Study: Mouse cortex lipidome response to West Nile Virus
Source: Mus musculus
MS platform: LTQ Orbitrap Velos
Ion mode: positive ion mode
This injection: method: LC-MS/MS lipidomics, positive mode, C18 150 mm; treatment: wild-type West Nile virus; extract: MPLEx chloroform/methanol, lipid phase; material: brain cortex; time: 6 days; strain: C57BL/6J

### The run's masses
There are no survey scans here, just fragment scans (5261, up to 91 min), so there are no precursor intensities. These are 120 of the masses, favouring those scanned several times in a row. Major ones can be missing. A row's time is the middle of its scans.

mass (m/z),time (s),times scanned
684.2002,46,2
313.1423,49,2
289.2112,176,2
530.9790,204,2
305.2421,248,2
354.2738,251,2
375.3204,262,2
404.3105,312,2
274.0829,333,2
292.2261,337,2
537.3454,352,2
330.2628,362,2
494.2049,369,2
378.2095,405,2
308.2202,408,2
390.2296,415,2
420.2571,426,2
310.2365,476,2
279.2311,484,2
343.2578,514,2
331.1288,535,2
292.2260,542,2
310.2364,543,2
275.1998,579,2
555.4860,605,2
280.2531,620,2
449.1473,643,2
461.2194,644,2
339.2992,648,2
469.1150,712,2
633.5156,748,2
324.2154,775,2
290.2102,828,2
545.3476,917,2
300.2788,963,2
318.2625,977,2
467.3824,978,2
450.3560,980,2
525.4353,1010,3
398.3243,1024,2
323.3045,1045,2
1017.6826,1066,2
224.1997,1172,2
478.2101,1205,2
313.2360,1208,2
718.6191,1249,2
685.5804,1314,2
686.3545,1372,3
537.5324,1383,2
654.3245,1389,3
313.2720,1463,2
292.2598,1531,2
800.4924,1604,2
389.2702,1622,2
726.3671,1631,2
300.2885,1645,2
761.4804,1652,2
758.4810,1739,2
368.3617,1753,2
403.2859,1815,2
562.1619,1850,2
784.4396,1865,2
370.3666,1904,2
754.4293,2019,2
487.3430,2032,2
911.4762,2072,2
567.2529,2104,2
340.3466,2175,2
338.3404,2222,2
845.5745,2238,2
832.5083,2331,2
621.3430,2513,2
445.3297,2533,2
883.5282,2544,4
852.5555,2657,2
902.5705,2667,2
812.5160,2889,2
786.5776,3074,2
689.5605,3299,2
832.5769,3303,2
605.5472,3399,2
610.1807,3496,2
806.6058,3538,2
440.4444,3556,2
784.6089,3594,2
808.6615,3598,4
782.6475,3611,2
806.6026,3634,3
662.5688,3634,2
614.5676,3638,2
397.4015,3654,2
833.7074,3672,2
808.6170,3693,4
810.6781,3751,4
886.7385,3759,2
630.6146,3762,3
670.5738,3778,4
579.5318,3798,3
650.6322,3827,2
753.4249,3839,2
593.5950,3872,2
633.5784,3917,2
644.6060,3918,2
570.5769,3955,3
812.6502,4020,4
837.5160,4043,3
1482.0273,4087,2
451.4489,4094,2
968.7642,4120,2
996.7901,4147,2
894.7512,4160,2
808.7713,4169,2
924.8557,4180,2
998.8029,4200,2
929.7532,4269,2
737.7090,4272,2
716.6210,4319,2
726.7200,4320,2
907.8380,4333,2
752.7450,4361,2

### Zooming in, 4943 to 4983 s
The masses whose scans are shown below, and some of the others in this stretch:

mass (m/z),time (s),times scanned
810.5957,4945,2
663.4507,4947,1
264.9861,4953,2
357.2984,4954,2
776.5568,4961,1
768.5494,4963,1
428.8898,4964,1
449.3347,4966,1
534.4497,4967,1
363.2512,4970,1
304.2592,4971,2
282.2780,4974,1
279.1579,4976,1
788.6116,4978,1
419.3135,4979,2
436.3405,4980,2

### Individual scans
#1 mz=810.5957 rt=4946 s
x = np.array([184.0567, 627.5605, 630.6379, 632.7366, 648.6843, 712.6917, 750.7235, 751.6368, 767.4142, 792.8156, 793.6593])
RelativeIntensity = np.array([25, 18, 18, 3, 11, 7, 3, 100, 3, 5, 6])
Best ion formula, uncertain: C46H85NO8P+.

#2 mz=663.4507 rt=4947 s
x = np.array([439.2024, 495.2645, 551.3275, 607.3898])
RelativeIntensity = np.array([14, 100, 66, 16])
Likely Tris(2,4-di-tert-butylphenyl)phosphate, CC(C)(C)c1ccc(OP(=O)(Oc2ccc(C(C)(C)C)cc2C(C)(C)C)Oc2ccc(C(C)(C)C)cc2C(C)(C)C)c(C(C)(C)C)c1 (C42H63O4P, [M+H]+). Confidence 0.80.
Structure candidates for C42H63O4P [M+H]+, most likely first:
  Tris(2,4-di-tert-butylphenyl)phosphate, CC(C)(C)c1ccc(OP(=O)(Oc2ccc(C(C)(C)C)cc2C(C)(C)C)Oc2ccc(C(C)(C)C)cc2C(C)(C)C)c(C(C)(C)C)c1 0.80
  tris(3,5-ditert-butylphenyl) phosphate, CC(C)(C)c1cc(OP(=O)(Oc2cc(C(C)(C)C)cc(C(C)(C)C)c2)Oc2cc(C(C)(C)C)cc(C(C)(C)C)c2)cc(C(C)(C)C)c1 0.04
  other 0.16
Annotated peaks:
  439.2024: C26H32O4P+
  495.2645: C30H40O4P+
  551.3275: C34H48O4P+
  607.3898: C38H56O4P+ (loss of C4H8)

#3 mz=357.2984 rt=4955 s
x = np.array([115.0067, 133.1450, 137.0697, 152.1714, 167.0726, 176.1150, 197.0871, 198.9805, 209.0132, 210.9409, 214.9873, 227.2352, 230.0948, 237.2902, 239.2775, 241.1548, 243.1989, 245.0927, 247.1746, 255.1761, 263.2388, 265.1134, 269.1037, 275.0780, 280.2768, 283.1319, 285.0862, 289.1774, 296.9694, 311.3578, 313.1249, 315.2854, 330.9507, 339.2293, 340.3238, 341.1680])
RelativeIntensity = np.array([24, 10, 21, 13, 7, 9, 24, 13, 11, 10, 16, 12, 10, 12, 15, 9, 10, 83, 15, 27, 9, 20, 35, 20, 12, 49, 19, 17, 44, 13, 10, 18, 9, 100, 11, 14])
Best ion formula, uncertain: C21H41O4+. This scan alone may not settle the call. Much of the strong signal is not assigned to this ion.

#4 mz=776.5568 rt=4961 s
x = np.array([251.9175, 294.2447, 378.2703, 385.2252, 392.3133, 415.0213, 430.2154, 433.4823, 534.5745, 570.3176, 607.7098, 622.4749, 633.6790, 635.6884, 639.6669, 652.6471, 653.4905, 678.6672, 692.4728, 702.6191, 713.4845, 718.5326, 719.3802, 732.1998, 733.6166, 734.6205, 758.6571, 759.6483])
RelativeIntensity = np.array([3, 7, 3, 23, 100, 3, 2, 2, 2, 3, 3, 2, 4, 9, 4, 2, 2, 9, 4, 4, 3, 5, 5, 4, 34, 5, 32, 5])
Best ion formula, uncertain: C45H79NO7P+. This scan alone may not settle the call.

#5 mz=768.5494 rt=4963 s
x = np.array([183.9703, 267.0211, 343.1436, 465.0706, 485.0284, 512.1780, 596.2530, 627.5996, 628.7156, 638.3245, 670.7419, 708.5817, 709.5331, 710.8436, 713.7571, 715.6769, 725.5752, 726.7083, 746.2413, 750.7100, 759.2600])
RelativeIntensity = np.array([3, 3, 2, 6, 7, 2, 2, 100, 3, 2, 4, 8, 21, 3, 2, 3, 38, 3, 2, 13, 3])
Best ion formula, uncertain: C43H79NO8P+.

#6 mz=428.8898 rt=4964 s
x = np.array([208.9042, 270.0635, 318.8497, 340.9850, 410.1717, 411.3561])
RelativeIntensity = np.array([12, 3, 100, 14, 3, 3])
Ion formula C9H16Cl6O4P+; adduct and structure open. This scan alone may not settle the call. Much of the strong signal is not assigned to this ion.

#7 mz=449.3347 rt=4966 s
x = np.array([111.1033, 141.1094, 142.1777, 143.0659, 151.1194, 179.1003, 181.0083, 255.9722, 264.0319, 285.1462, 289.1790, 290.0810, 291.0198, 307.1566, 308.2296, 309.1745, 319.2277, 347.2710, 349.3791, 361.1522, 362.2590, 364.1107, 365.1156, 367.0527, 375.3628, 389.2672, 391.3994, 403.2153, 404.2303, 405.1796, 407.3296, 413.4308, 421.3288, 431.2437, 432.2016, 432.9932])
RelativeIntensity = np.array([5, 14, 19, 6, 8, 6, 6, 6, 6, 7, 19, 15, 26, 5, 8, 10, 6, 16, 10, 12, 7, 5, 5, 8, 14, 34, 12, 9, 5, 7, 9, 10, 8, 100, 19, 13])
Best ion formula, uncertain: C26H45N2O4+. This scan alone may not settle the call.

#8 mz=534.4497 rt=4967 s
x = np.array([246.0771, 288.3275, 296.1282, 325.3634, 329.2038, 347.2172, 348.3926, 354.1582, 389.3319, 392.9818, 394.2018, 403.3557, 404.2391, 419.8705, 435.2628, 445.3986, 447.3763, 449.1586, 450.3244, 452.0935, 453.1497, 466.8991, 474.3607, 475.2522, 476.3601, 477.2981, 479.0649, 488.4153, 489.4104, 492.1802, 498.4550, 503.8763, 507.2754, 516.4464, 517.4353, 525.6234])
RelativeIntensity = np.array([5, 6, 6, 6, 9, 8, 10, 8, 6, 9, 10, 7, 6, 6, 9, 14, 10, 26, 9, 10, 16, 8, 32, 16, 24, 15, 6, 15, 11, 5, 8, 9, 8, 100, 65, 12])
Best ion formula, uncertain: C33H60NO4+. Much of the strong signal is not assigned to this ion.

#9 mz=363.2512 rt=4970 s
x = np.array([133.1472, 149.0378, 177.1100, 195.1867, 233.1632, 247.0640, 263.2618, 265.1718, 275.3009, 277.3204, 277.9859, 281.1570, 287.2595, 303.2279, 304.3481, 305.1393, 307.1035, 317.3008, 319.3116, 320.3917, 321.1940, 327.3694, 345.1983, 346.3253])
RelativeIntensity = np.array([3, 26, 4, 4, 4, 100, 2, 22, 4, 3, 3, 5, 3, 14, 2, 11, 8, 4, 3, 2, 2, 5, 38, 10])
Best ion formula, uncertain: C22H35O4+. This scan alone may not settle the call. Much of the strong signal is not assigned to this ion.

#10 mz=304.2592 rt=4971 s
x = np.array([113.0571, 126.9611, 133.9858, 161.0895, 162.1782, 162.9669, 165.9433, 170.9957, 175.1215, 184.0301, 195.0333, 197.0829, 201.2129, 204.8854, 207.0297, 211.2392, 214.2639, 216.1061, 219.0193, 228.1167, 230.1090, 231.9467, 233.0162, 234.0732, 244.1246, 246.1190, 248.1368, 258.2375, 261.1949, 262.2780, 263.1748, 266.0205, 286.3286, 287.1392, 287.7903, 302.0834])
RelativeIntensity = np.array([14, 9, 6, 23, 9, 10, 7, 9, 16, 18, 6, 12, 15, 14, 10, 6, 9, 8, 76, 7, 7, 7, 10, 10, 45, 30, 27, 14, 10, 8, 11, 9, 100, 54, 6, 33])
Ion formula C18H35NNaO+; adduct and structure open. Another ion of the same compound would help confirm this. Much of the strong signal is not assigned to this ion.

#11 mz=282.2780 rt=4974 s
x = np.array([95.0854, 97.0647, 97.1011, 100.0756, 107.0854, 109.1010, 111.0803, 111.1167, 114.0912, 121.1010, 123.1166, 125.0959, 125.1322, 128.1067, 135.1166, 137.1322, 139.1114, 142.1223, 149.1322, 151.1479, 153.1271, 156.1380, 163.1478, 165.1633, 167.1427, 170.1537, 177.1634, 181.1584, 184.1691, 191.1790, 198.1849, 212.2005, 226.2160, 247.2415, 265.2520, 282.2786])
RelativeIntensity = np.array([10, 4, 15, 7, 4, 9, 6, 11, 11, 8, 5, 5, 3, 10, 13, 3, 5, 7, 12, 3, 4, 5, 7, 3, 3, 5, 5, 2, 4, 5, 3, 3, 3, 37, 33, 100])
A weak lead: FA 18:1 amide, C18H35NO, [M+H]+. Confidence 0.50.
Annotated peaks:
  95.0854: C7H11+
  97.0647: C6H9O+
  97.1011: C7H13+
  100.0756: C5H10NO+
  107.0854: C8H11+
  109.1010: C8H13+
  111.0803: C7H11O+
  111.1167: C8H15+
  114.0912: C6H12NO+
  121.1010: C9H13+
  123.1166: C9H15+
  125.0959: C8H13O+
  125.1322: C9H17+
  128.1067: C7H14NO+
  135.1166: C10H15+
  137.1322: C10H17+
  139.1114: C9H15O+
  142.1223: C8H16NO+
  149.1322: C11H17+
  151.1479: C11H19+
  153.1271: C10H17O+
  156.1380: C9H18NO+
  165.1633: C12H21+
  167.1427: C11H19O+
  170.1537: C10H20NO+
  181.1584: C12H21O+
  184.1691: C11H22NO+ (loss of C7H14)
  198.1849: C12H24NO+ (loss of C6H12)
  212.2005: C13H26NO+ (loss of C5H10)
  226.2160: C14H28NO+ (loss of C4H8)
  247.2415: C18H31+ (loss of H2O + NH3)
  265.2520: C18H33O+ (loss of NH3)
  282.2786: C18H36NO+ precursor

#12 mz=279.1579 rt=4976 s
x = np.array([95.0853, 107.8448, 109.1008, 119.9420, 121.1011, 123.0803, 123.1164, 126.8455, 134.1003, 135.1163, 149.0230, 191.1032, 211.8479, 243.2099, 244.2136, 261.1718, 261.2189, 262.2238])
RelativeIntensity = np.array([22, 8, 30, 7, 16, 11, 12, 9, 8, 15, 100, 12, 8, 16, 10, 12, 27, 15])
Likely formula C16H22O4 ([M+H]+, ion C16H23O4+). Confidence 0.86. Class: Benzene and substituted derivatives. This scan alone may not settle the call.
Structure candidates for C16H22O4 [M+H]+, most likely first:
  Dibutyl phthalate, CCCCOC(=O)c1ccccc1C(=O)OCCCC 0.24
  Diisobutyl phthalate, CC(C)COC(=O)c1ccccc1C(=O)OCC(C)C 0.03
  Dibutyl terephthalate, CCCCOC(=O)c1ccc(C(=O)OCCCC)cc1 0.03
  other 0.70
Annotated peaks:
  95.0853: C7H11+
  109.1008: C8H13+
  121.1011: C9H13+
  123.0803: C8H11O+
  123.1164: C9H15+
  135.1163: C10H15+
  149.0230: C8H5O3+

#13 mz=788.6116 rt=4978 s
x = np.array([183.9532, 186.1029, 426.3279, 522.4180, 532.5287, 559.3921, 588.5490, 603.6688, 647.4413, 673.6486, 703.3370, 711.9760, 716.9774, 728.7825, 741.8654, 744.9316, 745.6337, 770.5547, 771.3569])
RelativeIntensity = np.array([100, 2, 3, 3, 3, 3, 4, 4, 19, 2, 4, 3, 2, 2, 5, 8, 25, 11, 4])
Best ion formula, uncertain: C44H87NO8P+.

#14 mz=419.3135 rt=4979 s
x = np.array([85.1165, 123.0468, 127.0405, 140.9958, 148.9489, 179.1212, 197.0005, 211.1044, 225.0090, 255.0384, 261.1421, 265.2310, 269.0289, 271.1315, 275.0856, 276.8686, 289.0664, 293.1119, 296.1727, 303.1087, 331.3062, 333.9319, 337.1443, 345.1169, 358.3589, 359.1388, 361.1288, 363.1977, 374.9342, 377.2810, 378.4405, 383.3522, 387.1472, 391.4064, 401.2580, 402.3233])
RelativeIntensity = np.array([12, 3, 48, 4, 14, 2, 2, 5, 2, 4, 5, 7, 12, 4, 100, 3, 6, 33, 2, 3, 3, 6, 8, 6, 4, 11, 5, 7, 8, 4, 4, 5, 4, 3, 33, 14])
Ion formula C26H43O4+; adduct and structure open. This scan alone may not settle the call. Much of the strong signal is not assigned to this ion.

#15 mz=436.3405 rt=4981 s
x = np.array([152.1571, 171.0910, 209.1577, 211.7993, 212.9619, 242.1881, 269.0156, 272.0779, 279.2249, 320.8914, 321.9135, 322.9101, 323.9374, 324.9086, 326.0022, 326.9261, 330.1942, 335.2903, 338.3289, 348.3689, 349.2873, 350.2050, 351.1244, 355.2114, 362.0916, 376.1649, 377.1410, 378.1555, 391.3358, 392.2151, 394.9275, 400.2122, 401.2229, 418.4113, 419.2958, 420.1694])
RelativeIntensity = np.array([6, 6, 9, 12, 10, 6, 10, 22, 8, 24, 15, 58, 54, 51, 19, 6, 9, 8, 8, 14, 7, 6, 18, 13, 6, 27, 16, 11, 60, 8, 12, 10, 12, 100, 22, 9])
Best ion formula, uncertain: C26H46NO4+. Much of the strong signal is not assigned to this ion.

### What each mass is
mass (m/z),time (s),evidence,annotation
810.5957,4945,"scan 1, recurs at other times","tentatively C46H85NO8P+ (perhaps background, or a peak's tail)"
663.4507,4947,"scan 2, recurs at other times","likely Tris(2,4-di-tert-butylphenyl)phosphate, C42H63O4P [M+H]+, usually a lab contaminant (perhaps background, or a peak's tail)"
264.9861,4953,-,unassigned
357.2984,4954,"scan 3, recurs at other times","tentatively C21H41O4+ (the spectrum may be mixed) (perhaps background, or a peak's tail)"
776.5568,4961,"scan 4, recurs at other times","tentatively C45H79NO7P+ (perhaps background, or a peak's tail)"
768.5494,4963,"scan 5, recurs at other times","tentatively C43H79NO8P+ (perhaps background, or a peak's tail)"
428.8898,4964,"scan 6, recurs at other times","probably C9H16Cl6O4P+ (the spectrum may be mixed) (perhaps background, or a peak's tail)"
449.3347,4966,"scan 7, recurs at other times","tentatively C26H45N2O4+ (perhaps background, or a peak's tail)"
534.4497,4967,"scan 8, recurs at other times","tentatively C33H60NO4+ (the spectrum may be mixed) (perhaps background, or a peak's tail)"
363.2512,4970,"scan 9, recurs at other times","tentatively C22H35O4+ (the spectrum may be mixed) (perhaps background, or a peak's tail)"
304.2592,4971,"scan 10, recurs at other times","probably C18H35NNaO+ (the spectrum may be mixed) (perhaps background, or a peak's tail)"
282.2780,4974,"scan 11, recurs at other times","tentatively FA 18:1 amide, C18H35NO [M+H]+, usually a lab contaminant (perhaps background, or a peak's tail)"
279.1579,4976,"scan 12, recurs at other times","probably C16H22O4 [M+H]+ (perhaps background, or a peak's tail)"
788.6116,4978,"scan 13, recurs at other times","tentatively C44H87NO8P+ (perhaps background, or a peak's tail)"
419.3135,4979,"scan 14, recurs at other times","probably C26H43O4+ (the spectrum may be mixed) (perhaps background, or a peak's tail)"
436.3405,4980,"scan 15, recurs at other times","tentatively C26H46NO4+ (the spectrum may be mixed) (perhaps background, or a peak's tail)"